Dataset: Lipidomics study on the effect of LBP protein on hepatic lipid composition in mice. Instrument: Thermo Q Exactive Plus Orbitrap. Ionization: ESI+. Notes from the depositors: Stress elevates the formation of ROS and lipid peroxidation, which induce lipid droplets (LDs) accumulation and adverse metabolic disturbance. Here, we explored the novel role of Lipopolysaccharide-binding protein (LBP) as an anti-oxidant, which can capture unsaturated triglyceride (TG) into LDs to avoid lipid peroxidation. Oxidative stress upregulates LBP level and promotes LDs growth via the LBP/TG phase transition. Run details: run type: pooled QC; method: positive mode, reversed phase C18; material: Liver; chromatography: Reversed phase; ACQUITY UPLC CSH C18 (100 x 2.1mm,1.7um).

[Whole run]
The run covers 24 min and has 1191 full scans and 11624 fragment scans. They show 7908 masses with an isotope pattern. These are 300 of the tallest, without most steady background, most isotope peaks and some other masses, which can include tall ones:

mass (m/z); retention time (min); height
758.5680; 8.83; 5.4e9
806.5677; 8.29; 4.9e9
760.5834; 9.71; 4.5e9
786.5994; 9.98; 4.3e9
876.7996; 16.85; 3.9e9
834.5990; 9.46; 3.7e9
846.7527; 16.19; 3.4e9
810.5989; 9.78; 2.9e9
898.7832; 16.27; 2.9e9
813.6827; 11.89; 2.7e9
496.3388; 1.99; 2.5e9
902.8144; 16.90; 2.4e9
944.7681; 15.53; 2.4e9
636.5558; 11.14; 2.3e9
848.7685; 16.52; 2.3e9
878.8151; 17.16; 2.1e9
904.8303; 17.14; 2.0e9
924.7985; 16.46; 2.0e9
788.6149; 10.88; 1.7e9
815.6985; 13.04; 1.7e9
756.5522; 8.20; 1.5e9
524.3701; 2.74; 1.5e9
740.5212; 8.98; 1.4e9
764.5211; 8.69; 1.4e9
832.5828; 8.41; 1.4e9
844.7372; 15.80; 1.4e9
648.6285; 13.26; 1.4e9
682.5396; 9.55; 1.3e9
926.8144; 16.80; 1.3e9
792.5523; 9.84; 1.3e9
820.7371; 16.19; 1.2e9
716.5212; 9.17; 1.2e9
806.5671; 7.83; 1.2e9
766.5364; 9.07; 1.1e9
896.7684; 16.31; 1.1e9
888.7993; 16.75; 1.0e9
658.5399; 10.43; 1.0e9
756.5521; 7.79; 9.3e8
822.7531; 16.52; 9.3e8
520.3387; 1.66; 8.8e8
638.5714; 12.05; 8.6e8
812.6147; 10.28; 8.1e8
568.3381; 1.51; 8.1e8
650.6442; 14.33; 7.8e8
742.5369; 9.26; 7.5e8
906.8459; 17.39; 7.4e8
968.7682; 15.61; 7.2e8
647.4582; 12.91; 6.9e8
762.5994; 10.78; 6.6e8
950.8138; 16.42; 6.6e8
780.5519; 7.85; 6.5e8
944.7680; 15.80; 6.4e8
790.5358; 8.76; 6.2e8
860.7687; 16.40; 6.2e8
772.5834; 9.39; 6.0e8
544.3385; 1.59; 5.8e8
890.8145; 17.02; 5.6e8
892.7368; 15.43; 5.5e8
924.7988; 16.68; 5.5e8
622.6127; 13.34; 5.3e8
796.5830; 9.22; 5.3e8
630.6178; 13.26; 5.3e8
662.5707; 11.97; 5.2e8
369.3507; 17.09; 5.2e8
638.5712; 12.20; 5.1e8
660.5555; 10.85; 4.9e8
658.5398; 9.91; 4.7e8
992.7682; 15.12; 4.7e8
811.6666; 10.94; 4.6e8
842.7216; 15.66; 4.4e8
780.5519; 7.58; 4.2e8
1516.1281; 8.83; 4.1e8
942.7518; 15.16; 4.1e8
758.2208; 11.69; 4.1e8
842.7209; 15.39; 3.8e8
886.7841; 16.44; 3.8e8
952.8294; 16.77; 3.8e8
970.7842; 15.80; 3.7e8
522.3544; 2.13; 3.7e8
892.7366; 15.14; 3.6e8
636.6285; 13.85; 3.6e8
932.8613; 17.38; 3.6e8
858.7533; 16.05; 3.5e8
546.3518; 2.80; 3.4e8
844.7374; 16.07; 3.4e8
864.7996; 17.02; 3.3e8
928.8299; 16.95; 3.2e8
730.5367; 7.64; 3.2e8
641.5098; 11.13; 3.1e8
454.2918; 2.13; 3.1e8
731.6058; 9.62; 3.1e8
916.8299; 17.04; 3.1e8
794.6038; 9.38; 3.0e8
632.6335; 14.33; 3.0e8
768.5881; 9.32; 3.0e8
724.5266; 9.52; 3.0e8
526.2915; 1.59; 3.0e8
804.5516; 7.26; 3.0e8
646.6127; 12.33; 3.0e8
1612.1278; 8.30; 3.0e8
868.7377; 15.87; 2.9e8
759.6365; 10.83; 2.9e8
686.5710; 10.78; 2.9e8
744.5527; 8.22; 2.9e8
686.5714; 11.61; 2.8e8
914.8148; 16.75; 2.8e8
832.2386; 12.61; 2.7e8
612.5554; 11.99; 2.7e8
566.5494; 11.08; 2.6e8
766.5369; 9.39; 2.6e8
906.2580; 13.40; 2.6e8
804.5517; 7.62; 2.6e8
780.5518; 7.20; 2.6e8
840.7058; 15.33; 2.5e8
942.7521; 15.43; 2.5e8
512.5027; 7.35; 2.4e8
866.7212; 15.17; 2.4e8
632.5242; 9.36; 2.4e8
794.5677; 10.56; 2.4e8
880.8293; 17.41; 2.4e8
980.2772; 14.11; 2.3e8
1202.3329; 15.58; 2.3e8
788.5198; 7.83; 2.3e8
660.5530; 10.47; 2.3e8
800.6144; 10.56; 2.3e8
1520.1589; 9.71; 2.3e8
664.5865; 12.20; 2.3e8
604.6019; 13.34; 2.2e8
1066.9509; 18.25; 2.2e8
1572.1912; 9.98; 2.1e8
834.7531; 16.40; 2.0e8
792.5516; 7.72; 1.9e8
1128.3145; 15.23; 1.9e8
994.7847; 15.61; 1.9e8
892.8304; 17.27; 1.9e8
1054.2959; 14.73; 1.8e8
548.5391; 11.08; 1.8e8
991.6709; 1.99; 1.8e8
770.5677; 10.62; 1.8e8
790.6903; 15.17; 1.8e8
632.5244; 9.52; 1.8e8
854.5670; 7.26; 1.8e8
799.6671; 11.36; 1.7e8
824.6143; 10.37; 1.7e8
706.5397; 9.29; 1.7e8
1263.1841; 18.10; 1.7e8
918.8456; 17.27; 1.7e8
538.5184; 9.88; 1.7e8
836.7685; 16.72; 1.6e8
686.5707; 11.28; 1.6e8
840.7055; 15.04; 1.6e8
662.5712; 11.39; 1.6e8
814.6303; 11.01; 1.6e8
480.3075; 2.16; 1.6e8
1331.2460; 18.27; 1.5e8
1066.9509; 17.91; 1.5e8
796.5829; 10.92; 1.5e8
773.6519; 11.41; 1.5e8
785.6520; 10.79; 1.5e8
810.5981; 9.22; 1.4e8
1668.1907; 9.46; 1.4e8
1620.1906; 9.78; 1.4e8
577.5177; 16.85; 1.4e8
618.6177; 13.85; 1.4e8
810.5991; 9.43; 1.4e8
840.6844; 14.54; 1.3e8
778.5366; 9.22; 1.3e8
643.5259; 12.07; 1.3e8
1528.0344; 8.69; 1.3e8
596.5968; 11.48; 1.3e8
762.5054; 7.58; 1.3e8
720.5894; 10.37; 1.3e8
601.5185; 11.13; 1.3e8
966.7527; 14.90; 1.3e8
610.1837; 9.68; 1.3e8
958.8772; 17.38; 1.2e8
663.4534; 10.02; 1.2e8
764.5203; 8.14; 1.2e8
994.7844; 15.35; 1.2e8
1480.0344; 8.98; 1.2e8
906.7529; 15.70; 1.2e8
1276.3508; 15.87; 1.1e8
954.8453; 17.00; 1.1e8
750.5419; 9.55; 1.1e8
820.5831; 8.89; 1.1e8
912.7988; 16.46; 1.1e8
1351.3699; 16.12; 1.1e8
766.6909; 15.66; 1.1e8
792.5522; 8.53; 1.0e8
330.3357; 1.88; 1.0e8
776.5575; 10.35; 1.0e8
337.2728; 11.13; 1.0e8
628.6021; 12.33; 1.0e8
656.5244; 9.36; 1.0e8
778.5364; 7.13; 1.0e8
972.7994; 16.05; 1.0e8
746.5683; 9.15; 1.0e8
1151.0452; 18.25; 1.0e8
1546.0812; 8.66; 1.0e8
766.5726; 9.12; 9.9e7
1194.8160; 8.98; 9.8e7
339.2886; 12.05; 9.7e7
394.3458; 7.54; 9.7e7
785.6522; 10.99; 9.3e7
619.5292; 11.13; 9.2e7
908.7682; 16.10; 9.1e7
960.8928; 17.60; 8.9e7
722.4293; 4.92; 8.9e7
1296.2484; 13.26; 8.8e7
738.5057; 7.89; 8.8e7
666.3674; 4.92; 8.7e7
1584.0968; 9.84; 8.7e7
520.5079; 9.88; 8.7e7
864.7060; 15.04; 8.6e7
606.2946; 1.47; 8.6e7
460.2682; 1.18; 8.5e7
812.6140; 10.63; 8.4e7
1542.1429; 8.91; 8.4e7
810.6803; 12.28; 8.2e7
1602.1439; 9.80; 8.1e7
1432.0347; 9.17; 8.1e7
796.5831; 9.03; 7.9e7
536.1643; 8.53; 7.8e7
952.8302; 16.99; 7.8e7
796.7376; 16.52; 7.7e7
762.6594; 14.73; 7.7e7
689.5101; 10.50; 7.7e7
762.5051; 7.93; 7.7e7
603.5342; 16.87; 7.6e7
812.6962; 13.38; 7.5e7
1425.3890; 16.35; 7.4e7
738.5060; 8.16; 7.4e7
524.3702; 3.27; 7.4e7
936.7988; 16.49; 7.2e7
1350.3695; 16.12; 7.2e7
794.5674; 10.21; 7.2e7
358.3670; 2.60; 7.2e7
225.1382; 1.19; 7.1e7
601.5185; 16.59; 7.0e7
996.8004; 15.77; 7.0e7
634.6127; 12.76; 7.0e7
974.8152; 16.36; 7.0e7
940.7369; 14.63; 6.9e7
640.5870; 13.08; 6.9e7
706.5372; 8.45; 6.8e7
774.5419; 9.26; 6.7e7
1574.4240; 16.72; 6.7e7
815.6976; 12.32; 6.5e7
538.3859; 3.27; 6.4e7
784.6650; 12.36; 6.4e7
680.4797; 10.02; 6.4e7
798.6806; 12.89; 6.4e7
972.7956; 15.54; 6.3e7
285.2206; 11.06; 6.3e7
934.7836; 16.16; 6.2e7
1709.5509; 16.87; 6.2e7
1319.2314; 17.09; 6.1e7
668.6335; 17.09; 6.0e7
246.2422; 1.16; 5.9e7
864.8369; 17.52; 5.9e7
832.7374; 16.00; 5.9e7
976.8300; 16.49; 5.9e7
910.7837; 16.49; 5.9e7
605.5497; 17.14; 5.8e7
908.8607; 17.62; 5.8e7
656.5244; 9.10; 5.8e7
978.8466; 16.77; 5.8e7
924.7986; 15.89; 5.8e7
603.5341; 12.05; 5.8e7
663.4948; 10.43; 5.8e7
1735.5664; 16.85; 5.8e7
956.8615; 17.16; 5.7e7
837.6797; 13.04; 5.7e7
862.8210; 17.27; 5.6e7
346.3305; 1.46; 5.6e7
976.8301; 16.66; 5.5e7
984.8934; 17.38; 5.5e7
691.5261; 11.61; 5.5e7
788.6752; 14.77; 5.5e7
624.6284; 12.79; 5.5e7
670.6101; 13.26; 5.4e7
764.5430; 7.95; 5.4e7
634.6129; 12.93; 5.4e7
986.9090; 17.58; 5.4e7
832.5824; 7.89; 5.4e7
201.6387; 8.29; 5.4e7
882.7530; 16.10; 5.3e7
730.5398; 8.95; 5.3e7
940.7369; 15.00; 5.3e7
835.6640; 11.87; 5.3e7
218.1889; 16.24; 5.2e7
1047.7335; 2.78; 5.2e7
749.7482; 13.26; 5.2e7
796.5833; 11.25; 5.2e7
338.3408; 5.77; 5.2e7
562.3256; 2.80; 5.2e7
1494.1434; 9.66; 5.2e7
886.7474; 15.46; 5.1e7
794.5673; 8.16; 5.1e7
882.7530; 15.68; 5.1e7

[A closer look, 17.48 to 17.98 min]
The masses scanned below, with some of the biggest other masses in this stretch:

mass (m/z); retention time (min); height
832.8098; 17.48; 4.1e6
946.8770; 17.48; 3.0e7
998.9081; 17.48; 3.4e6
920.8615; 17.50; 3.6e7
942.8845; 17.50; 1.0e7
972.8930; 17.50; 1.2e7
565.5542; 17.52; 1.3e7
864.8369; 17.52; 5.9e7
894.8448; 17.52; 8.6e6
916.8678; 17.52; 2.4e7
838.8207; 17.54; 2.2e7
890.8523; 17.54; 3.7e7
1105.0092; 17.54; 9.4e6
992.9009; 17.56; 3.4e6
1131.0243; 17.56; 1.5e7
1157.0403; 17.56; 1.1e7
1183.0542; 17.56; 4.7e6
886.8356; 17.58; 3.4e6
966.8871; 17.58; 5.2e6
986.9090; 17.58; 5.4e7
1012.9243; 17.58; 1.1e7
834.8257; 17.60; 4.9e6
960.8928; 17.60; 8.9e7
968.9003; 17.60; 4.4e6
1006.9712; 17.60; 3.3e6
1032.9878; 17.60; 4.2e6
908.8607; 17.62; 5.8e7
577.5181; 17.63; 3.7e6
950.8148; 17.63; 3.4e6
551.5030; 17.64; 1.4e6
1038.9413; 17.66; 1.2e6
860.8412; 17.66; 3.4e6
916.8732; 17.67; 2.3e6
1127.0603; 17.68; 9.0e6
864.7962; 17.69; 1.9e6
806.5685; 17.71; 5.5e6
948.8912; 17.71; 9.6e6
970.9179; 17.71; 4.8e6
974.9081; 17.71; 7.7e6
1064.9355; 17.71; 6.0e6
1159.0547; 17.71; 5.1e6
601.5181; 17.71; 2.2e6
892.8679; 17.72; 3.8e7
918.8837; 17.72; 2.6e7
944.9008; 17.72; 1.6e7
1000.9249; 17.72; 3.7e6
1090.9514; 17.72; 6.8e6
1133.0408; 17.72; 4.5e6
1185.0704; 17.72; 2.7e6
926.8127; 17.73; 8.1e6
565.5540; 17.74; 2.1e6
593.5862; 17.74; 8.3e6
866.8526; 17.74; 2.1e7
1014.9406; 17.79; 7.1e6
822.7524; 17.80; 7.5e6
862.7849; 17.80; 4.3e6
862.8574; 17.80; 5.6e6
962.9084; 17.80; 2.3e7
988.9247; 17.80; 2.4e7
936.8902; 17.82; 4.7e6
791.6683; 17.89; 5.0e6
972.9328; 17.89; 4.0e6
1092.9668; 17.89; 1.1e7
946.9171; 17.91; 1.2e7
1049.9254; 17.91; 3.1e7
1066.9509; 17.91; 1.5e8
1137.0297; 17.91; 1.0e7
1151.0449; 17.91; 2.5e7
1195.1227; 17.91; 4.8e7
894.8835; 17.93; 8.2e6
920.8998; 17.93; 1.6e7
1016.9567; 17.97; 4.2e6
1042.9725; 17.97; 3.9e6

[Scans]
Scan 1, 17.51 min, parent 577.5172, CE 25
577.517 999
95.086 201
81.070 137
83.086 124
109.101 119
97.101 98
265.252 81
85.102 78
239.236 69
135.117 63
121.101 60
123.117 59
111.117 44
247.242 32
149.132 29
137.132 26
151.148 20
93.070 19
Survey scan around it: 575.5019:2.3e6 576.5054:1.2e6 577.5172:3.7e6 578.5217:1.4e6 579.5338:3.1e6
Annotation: Composition C37H69O4+; not identified further. (p = 1.00). Class: Glycerolipids.
Peak formulas, by exact mass:
  81.070: C6H9+
  83.086: C6H11+
  85.102: C6H13+
  93.070: C7H9+
  95.086: C7H11+
  97.101: C7H13+
  109.101: C8H13+
  111.117: C8H15+
  121.101: C9H13+
  123.117: C9H15+
  135.117: C10H15+
  137.132: C10H17+
  149.132: C11H17+
  151.148: C11H19+
  247.242: C18H31+
  577.517: C37H69O4+ (precursor)

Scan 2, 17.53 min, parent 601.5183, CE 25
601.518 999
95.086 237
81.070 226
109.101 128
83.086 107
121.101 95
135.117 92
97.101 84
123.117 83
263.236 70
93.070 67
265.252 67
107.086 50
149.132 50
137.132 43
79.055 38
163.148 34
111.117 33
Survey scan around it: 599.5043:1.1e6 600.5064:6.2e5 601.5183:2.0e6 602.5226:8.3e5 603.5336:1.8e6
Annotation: Likely formula C39H70O5 ([M+H-H2O]+, ion C39H69O4+). (p = 0.95). Class: Glycerolipids.
Peak formulas, by exact mass:
  79.055: C6H7+
  81.070: C6H9+
  83.086: C6H11+
  93.070: C7H9+
  95.086: C7H11+
  97.101: C7H13+
  107.086: C8H11+
  109.101: C8H13+
  111.117: C8H15+
  121.101: C9H13+
  123.117: C9H15+
  135.117: C10H15+
  137.132: C10H17+
  149.132: C11H17+
  163.148: C12H19+
  601.518: C39H69O4+ (precursor)

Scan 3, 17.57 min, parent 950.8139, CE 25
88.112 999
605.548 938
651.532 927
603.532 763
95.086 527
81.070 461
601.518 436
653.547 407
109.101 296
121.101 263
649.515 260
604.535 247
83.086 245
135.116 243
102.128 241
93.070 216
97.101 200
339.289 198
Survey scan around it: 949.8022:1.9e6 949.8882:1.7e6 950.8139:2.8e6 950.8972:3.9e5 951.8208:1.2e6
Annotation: Composition C61H108NO6+; not identified further. (p = 0.98). Class: Glycerolipids.
Peak formulas, by exact mass:
  81.070: C6H9+
  83.086: C6H11+
  93.070: C7H9+
  95.086: C7H11+
  97.101: C7H13+
  109.101: C8H13+
  121.101: C9H13+
  135.116: C10H15+
  339.289: C21H39O3+
  601.518: C39H69O4+

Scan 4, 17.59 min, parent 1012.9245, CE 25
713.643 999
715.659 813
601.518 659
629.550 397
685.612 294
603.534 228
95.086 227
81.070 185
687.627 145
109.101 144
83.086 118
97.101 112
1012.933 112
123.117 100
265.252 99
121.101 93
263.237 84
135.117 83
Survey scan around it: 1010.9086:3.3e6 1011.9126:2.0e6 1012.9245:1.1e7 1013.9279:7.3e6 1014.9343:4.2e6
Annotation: triacylglycerol; TG 62:4; C65H118O6; [M+NH4]+.
Peak formulas, by exact mass:
  81.070: C6H9+
  83.086: C6H11+
  95.086: C7H11+
  97.101: C7H13+
  109.101: C8H13+
  121.101: C9H13+
  123.117: C9H15+
  135.117: C10H15+
  263.237: C18H31O+
  601.518: C39H69O4+
  603.534: C39H71O4+
  629.550: C41H73O4+
  685.612: C45H81O4+
  713.643: C47H85O4+
  715.659: C47H87O4+
  1012.933: C65H122NO6+ (precursor)

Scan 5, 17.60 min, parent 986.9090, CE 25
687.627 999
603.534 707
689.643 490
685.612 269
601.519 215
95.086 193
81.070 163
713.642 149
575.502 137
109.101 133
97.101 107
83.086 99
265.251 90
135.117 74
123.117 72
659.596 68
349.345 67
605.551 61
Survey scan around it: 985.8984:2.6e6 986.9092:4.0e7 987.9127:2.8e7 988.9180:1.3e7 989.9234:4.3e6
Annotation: [M+NH4]+ of TG 60:3, C63H116O6 (rule-based lipid annotation). Sum composition; the individual chains are not resolved.
Peak formulas, by exact mass:
  81.070: C6H9+
  83.086: C6H11+
  95.086: C7H11+
  97.101: C7H13+
  109.101: C8H13+
  123.117: C9H15+
  135.117: C10H15+
  601.519: C39H69O4+
  603.534: C39H71O4+
  605.551: C39H73O4+
  659.596: C43H79O4+
  685.612: C45H81O4+
  687.627: C45H83O4+
  689.643: C45H85O4+

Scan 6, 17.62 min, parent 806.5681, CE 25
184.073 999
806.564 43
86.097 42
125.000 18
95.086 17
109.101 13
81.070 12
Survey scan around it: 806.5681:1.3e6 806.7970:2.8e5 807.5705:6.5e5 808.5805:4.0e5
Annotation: PC 38:6, C46H80NO8P, [M+H]+; phosphatidylcholine by its class-specific fragments.
Peak formulas, by exact mass:
  86.097: C5H12N+
  184.073: C5H15NO4P+
  806.564: C46H81NO8P+ (precursor)

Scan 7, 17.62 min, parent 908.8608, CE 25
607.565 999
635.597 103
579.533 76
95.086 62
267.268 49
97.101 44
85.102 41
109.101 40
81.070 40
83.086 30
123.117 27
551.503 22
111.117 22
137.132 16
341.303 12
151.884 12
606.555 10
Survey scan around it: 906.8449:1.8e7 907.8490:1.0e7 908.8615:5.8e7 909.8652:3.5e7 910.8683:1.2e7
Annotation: Lipid: TG 54:0 (C57H110O6, [M+NH4]+). Only the total of carbons and double bonds is known.
Peak formulas, by exact mass:
  85.102: C6H13+
  95.086: C7H11+
  97.101: C7H13+
  109.101: C8H13+
  267.268: C18H35O+
  635.597: C41H79O4+

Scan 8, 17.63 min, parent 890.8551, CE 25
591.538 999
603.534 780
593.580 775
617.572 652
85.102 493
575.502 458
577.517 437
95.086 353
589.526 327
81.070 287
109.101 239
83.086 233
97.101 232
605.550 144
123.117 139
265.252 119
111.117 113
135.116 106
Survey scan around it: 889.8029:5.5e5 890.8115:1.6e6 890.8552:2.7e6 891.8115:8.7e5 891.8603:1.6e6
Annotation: Composition C57H112NO5+; not identified further. This scan alone may not settle the call.

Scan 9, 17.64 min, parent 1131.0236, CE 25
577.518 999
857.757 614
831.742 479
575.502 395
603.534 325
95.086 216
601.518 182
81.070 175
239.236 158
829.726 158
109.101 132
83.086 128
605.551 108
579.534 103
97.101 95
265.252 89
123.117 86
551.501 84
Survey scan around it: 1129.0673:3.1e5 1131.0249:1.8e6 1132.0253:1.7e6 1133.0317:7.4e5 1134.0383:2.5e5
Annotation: Likely formula C71H132O8 ([M+NH4]+, ion C71H136NO8+). Much of the strong signal is not assigned to this ion.

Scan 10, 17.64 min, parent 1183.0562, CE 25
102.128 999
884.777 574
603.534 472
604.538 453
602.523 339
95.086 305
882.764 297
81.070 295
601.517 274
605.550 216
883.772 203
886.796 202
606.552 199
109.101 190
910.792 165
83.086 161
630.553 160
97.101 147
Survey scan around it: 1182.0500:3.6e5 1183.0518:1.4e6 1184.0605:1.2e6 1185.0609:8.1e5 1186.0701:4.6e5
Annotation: Small ions: 109.101 C8H13+, 102.128 C6H16N+, 97.101 C7H13+, 95.086 C7H11+, 83.086 C6H11+, 81.070 C6H9+. Formula: undetermined. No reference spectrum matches.

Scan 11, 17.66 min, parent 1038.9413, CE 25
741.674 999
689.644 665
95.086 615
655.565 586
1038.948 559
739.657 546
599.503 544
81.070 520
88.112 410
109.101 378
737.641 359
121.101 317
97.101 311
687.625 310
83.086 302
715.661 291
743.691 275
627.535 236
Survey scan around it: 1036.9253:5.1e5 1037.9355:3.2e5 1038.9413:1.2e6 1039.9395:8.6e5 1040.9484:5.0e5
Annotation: Composition C67H124NO6+; not identified further. (p = 0.96). Class: Glycerolipids.
Peak formulas, by exact mass:
  81.070: C6H9+
  83.086: C6H11+
  95.086: C7H11+
  97.101: C7H13+
  109.101: C8H13+
  121.101: C9H13+
  599.503: C39H67O4+
  627.535: C41H71O4+
  655.565: C43H75O4+
  689.644: C45H85O4+
  715.661: C47H87O4+
  741.674: C49H89O4+
  743.691: C49H91O4+
  1038.948: C67H124NO6+ (precursor)

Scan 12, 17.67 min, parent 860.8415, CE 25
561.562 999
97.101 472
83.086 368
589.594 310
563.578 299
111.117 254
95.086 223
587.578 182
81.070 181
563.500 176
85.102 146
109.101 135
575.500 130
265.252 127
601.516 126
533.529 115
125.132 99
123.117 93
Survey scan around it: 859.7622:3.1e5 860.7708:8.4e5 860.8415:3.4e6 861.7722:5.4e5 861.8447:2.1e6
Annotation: Ion formula probably C56H110NO4+. (p = 0.51).
Peak formulas, by exact mass:
  81.070: C6H9+
  83.086: C6H11+
  85.102: C6H13+
  95.086: C7H11+
  97.101: C7H13+
  109.101: C8H13+
  111.117: C8H15+
  123.117: C9H15+
  125.132: C9H17+
  533.529: C36H69O2+
  561.562: C38H73O2+
  563.578: C38H75O2+
  587.578: C40H75O2+
  589.594: C40H77O2+

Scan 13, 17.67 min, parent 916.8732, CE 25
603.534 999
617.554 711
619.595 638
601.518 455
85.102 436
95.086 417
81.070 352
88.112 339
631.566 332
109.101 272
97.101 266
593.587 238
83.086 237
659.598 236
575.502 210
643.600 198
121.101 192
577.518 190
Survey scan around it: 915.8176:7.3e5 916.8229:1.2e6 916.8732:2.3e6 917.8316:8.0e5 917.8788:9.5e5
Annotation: Small ions: 121.101 C9H13+, 109.101 C8H13+, 97.101 C7H13+, 95.086 C7H11+, 88.112 C5H14N+, 85.102 C6H13+, 83.086 C6H11+, 81.070 C6H9+. Formula: undetermined. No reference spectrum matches.

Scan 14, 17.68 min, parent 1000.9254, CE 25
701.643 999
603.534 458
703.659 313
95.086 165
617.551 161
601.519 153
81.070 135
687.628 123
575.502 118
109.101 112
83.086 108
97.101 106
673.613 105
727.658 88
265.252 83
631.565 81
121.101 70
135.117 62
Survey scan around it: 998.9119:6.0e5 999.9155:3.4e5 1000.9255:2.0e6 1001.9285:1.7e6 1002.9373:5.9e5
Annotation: Lipid: TG 61:3 (C64H118O6, [M+NH4]+). Only the total of carbons and double bonds is known.
Peak formulas, by exact mass:
  81.070: C6H9+
  83.086: C6H11+
  95.086: C7H11+
  97.101: C7H13+
  109.101: C8H13+
  121.101: C9H13+
  135.117: C10H15+
  575.502: C37H67O4+
  601.519: C39H69O4+
  603.534: C39H71O4+
  617.551: C40H73O4+
  631.565: C41H75O4+
  673.613: C44H81O4+
  687.628: C45H83O4+
  701.643: C46H85O4+
  703.659: C46H87O4+

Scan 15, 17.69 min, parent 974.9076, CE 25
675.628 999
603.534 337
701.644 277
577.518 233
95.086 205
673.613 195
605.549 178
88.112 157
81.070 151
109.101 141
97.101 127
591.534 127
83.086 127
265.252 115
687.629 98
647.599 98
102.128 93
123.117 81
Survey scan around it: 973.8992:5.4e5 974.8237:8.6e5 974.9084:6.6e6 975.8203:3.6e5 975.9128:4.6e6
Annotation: Composition C62H120NO6+; not identified further. (p = 0.99). Class: Glycerolipids.
Peak formulas, by exact mass:
  81.070: C6H9+
  83.086: C6H11+
  95.086: C7H11+
  97.101: C7H13+
  109.101: C8H13+
  123.117: C9H15+
  591.534: C38H71O4+
  603.534: C39H71O4+
  605.549: C39H73O4+
  647.599: C42H79O4+
  673.613: C44H81O4+
  675.628: C44H83O4+
  687.629: C45H83O4+
  701.644: C46H85O4+

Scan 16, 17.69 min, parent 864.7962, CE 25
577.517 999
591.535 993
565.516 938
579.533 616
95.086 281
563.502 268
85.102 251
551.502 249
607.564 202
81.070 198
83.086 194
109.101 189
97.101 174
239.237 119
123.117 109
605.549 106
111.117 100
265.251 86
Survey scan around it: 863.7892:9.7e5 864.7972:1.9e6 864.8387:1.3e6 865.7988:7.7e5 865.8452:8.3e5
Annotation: Level 3: TG 51:1 | C54H102O6 | [M+NH4]+. Only the total of carbons and double bonds is known.
Peak formulas, by exact mass:
  81.070: C6H9+
  83.086: C6H11+
  85.102: C6H13+
  95.086: C7H11+
  97.101: C7H13+
  109.101: C8H13+
  111.117: C8H15+
  123.117: C9H15+
  239.237: C16H31O+
  591.535: C38H71O4+

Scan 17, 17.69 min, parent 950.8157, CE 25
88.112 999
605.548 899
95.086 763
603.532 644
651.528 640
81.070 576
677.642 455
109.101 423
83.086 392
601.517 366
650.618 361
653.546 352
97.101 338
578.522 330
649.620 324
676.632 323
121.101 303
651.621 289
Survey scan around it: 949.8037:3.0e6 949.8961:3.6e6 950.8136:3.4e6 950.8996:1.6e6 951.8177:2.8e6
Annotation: Composition C61H108NO6+; not identified further.

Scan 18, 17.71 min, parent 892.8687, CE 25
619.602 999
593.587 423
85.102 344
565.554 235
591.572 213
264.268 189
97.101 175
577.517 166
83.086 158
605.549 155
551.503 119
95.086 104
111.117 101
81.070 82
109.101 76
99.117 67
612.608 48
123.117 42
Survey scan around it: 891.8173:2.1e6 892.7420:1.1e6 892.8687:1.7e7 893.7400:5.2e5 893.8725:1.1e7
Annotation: C57H110O5, [M+NH4]+: TG O-54:1 or an isomer (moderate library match). Class: ether triacylglycerol.
Peak formulas, by exact mass:
  83.086: C6H11+
  85.102: C6H13+
  95.086: C7H11+
  97.101: C7H13+
  99.117: C7H15+
  109.101: C8H13+
  111.117: C8H15+
  551.503: C35H67O4+
  593.587: C39H77O3+
  619.602: C41H79O3+

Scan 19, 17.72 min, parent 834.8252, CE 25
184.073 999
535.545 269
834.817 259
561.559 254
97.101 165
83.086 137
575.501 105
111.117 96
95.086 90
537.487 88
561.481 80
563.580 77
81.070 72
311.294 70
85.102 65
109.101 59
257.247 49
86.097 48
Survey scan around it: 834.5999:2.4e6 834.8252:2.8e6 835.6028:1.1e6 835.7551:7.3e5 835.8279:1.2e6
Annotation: Small ions: 111.117 C8H15+, 109.101 C8H13+, 97.101 C7H13+, 95.086 C7H11+, 85.102 C6H13+, 83.086 C6H11+, 81.070 C6H9+. Formula: undetermined. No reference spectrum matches. The spectrum may be mixed.

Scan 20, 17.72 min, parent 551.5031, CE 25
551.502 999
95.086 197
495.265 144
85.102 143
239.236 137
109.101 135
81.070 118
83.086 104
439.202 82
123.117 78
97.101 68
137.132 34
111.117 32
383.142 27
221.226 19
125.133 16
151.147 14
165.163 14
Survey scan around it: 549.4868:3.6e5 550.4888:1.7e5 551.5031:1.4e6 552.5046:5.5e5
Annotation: Composition C35H67O4+; not identified further. (p = 1.00). Class: Glycerolipids.
Peak formulas, by exact mass:
  81.070: C6H9+
  83.086: C6H11+
  85.102: C6H13+
  95.086: C7H11+
  97.101: C7H13+
  109.101: C8H13+
  111.117: C8H15+
  123.117: C9H15+
  125.133: C9H17+
  137.132: C10H17+
  165.163: C12H21+
  221.226: C16H29+
  239.236: C16H31O+
  551.502: C35H67O4+ (precursor)

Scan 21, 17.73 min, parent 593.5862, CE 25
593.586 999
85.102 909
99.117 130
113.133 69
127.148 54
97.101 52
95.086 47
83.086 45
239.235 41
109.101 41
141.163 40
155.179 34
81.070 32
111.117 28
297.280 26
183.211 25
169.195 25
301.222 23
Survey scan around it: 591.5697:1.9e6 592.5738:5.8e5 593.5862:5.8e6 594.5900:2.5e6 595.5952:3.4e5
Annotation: Comes out with scan 18, which has this ion among its fragments, so it may be a piece formed before the scan. Without that clue: The ion is best explained as C39H77O3+.
Peak formulas, by exact mass:
  83.086: C6H11+
  85.102: C6H13+
  95.086: C7H11+
  97.101: C7H13+
  99.117: C7H15+
  109.101: C8H13+
  113.133: C8H17+
  127.148: C9H19+
  141.163: C10H21+
  593.586: C39H77O3+ (precursor)

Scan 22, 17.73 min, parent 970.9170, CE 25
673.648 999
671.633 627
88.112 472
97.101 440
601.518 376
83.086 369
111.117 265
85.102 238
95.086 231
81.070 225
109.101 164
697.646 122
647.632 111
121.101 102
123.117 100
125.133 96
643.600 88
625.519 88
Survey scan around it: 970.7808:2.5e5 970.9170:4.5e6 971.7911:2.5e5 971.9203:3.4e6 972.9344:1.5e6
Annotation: Precursor ion composition C63H120NO5+; no structure assigned.
Peak formulas, by exact mass:
  81.070: C6H9+
  83.086: C6H11+
  85.102: C6H13+
  88.112: C5H14N+
  95.086: C7H11+
  97.101: C7H13+
  109.101: C8H13+
  111.117: C8H15+
  121.101: C9H13+
  123.117: C9H15+
  125.133: C9H17+
  601.518: C39H69O4+
  671.633: C45H83O3+
  673.648: C45H85O3+

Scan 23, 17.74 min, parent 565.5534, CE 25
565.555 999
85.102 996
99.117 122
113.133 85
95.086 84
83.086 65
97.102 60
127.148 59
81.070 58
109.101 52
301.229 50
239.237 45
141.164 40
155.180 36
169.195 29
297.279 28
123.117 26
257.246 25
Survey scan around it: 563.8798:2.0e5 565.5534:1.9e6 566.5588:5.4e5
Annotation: Ranked ion formulas (unconfirmed): C37H73O3+ 0.84. The first would be C37H72O3 as [M+H]+. Assuming C37H73O3+: assigned ions: 239.237 C16H31O+, 141.164 C10H21+, 127.148 C9H19+, 113.133 C8H17+, 109.101 C8H13+, 99.117 C7H15+, 97.102 C7H13+, 95.086 C7H11+, 85.102 C6H13+, 83.086 C6H11+, 81.070 C6H9+. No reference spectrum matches.

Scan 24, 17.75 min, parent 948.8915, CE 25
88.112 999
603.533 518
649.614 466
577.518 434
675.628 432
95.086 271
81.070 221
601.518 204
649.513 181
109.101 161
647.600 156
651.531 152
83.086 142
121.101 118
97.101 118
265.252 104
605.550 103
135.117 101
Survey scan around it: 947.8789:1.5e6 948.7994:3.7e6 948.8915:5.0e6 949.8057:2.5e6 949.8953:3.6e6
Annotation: Composition C60H118NO6+; not identified further. (p = 0.91). Class: Glycerolipids.
Peak formulas, by exact mass:
  81.070: C6H9+
  83.086: C6H11+
  95.086: C7H11+
  97.101: C7H13+
  109.101: C8H13+
  121.101: C9H13+
  135.117: C10H15+
  265.252: C18H33O+
  605.550: C39H73O4+
  647.600: C42H79O4+
  649.614: C42H81O4+
  675.628: C44H83O4+

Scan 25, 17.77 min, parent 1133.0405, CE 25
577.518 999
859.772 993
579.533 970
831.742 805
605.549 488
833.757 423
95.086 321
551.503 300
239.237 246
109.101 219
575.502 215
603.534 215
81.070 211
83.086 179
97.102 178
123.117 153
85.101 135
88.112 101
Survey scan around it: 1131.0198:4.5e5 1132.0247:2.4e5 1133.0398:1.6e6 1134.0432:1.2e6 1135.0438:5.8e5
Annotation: Ion formula probably C71H138NO8+.

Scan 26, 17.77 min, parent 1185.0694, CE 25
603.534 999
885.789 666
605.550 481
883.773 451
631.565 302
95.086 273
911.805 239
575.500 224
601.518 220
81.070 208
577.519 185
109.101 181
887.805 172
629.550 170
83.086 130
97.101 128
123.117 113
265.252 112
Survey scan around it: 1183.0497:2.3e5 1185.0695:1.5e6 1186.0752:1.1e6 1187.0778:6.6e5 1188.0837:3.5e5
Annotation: Small ions: 123.117 C9H15+, 109.101 C8H13+, 97.101 C7H13+, 95.086 C7H11+, 83.086 C6H11+, 81.070 C6H9+. Formula: undetermined. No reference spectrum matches.

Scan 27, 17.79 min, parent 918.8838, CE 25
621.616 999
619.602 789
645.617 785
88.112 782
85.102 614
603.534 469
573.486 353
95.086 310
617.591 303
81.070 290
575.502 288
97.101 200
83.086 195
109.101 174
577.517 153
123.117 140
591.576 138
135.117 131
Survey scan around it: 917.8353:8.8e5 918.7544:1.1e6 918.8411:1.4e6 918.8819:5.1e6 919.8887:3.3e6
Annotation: Composition C59H116NO5+; not identified further. (p = 0.94). Class: Glycerolipids.
Peak formulas, by exact mass:
  81.070: C6H9+
  83.086: C6H11+
  85.102: C6H13+
  95.086: C7H11+
  97.101: C7H13+
  109.101: C8H13+
  123.117: C9H15+
  135.117: C10H15+
  619.602: C41H79O3+
  645.617: C43H81O3+

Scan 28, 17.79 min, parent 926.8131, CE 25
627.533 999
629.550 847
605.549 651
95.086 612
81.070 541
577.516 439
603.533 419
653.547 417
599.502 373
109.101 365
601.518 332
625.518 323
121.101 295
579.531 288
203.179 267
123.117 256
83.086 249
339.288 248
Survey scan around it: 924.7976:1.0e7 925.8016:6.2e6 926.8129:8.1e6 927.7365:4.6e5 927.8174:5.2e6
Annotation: triacylglycerol; TG 56:5; C59H104O6; [M+NH4]+.
Peak formulas, by exact mass:
  81.070: C6H9+
  83.086: C6H11+
  95.086: C7H11+
  109.101: C8H13+
  121.101: C9H13+
  123.117: C9H15+
  203.179: C15H23+
  605.549: C39H73O4+
  627.533: C41H71O4+
  629.550: C41H73O4+

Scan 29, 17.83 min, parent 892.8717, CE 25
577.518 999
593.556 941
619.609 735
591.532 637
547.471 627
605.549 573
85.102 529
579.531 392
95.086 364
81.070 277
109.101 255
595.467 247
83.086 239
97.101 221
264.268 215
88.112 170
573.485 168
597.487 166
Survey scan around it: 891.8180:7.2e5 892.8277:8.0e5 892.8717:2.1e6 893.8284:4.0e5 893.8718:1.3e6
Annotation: Composition C57H114NO5+; not identified further. This scan alone may not settle the call.

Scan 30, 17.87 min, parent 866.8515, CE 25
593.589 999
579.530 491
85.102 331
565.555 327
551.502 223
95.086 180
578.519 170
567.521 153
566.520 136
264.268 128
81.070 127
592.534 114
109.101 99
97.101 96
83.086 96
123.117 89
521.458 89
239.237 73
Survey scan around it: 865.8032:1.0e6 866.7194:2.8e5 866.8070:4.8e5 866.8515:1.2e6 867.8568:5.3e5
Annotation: Ion formula probably C55H112NO5+.
Peak formulas, by exact mass:
  81.070: C6H9+
  83.086: C6H11+
  85.102: C6H13+
  95.086: C7H11+
  97.101: C7H13+
  109.101: C8H13+
  123.117: C9H15+
  239.237: C16H31O+
  264.268: C18H34N+
  565.555: C37H73O3+
  593.589: C39H77O3+

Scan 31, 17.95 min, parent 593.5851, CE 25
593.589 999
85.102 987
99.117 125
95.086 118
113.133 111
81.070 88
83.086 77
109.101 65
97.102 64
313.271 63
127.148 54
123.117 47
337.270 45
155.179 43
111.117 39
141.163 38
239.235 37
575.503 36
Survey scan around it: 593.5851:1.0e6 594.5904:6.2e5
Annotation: This mass peaks at the same time as that of scan 18, whose fragments include this mass, so it may be a piece formed before the scan. Going by this scan only: Ranked ion formulas (unconfirmed): C39H77O3+ 0.87. The first would be C39H76O3 as [M+H]+. Assuming C39H77O3+: fragment formulas: 155.179 C11H23+, 127.148 C9H19+, 123.117 C9H15+, 113.133 C8H17+, 109.101 C8H13+, 99.117 C7H15+, 97.102 C7H13+, 95.086 C7H11+, 85.102 C6H13+, 83.086 C6H11+, 81.070 C6H9+. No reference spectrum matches.

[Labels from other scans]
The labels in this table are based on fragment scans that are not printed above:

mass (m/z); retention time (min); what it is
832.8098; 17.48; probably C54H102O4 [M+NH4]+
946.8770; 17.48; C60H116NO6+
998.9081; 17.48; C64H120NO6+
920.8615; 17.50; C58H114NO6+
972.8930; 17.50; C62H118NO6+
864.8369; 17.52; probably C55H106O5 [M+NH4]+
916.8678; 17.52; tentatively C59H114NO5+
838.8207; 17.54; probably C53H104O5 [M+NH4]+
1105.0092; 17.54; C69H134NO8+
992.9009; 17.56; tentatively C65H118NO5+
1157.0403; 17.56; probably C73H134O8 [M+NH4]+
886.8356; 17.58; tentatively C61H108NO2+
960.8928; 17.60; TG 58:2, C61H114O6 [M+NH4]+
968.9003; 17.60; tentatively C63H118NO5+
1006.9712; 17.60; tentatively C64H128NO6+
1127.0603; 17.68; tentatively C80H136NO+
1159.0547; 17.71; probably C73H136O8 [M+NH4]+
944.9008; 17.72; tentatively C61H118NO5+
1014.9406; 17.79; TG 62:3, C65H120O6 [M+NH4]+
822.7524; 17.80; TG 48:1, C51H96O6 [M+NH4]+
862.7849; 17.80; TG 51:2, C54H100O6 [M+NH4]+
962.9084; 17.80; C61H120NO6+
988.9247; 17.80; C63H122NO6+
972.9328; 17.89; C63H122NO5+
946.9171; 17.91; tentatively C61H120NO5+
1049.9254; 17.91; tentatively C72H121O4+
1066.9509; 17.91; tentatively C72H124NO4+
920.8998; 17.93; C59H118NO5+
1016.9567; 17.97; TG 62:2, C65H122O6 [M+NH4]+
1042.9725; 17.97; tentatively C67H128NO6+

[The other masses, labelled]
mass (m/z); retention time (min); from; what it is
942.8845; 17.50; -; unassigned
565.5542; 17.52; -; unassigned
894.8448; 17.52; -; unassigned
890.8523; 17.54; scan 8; probably C57H112NO5+
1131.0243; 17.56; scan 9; probably C71H132O8 [M+NH4]+ (the spectrum may be mixed)
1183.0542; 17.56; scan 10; unassigned
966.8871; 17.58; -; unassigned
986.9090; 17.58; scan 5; TG 60:3, C63H116O6 [M+NH4]+
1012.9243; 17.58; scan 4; TG 62:4, C65H118O6 [M+NH4]+
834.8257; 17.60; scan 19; unassigned
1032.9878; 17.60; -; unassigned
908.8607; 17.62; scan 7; TG 54:0, C57H110O6 [M+NH4]+
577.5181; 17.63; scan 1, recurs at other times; C37H69O4+ (perhaps background, or a peak's tail)
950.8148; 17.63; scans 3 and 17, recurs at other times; C61H108NO6+ (perhaps background, or a peak's tail)
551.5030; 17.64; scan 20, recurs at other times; C35H67O4+ (perhaps background, or a peak's tail)
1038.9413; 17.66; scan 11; C67H124NO6+
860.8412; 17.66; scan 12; tentatively C56H110NO4+
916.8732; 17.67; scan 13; unassigned
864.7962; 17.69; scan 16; TG 51:1, C54H102O6 [M+NH4]+
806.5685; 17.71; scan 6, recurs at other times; PC 38:6, C46H80NO8P [M+H]+ (perhaps background, or a peak's tail)
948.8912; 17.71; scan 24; C60H118NO6+
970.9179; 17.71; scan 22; C63H120NO5+
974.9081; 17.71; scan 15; C62H120NO6+
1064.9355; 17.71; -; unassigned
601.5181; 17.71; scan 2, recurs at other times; probably C39H70O5 [M+H-H2O]+ (perhaps background, or a peak's tail)
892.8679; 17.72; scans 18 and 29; tentatively TG O-54:1 or an isomer, C57H110O5 [M+NH4]+
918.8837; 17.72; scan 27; C59H116NO5+
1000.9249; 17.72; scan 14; TG 61:3, C64H118O6 [M+NH4]+
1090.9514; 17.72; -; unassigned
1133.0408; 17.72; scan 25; tentatively C71H138NO8+
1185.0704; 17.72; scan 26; unassigned
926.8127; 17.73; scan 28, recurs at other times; TG 56:5, C59H104O6 [M+NH4]+ (perhaps background, or a peak's tail)
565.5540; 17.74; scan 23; unassigned
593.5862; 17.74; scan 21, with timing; C39H77O3+, probably an in-source fragment of the molecule that gives 892.8679 (tentatively TG O-54:1 or an isomer)
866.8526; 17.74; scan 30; tentatively C55H112NO5+
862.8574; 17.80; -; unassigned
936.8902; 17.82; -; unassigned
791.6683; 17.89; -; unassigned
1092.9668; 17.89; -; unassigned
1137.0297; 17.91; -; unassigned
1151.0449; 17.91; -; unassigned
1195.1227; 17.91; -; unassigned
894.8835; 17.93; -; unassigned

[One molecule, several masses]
- At 17.72 min, 2 masses probably come from one molecule, tentatively TG O-54:1 or an isomer (C57H110O5): 892.8679 [M+NH4]+ and 593.5862 fragment.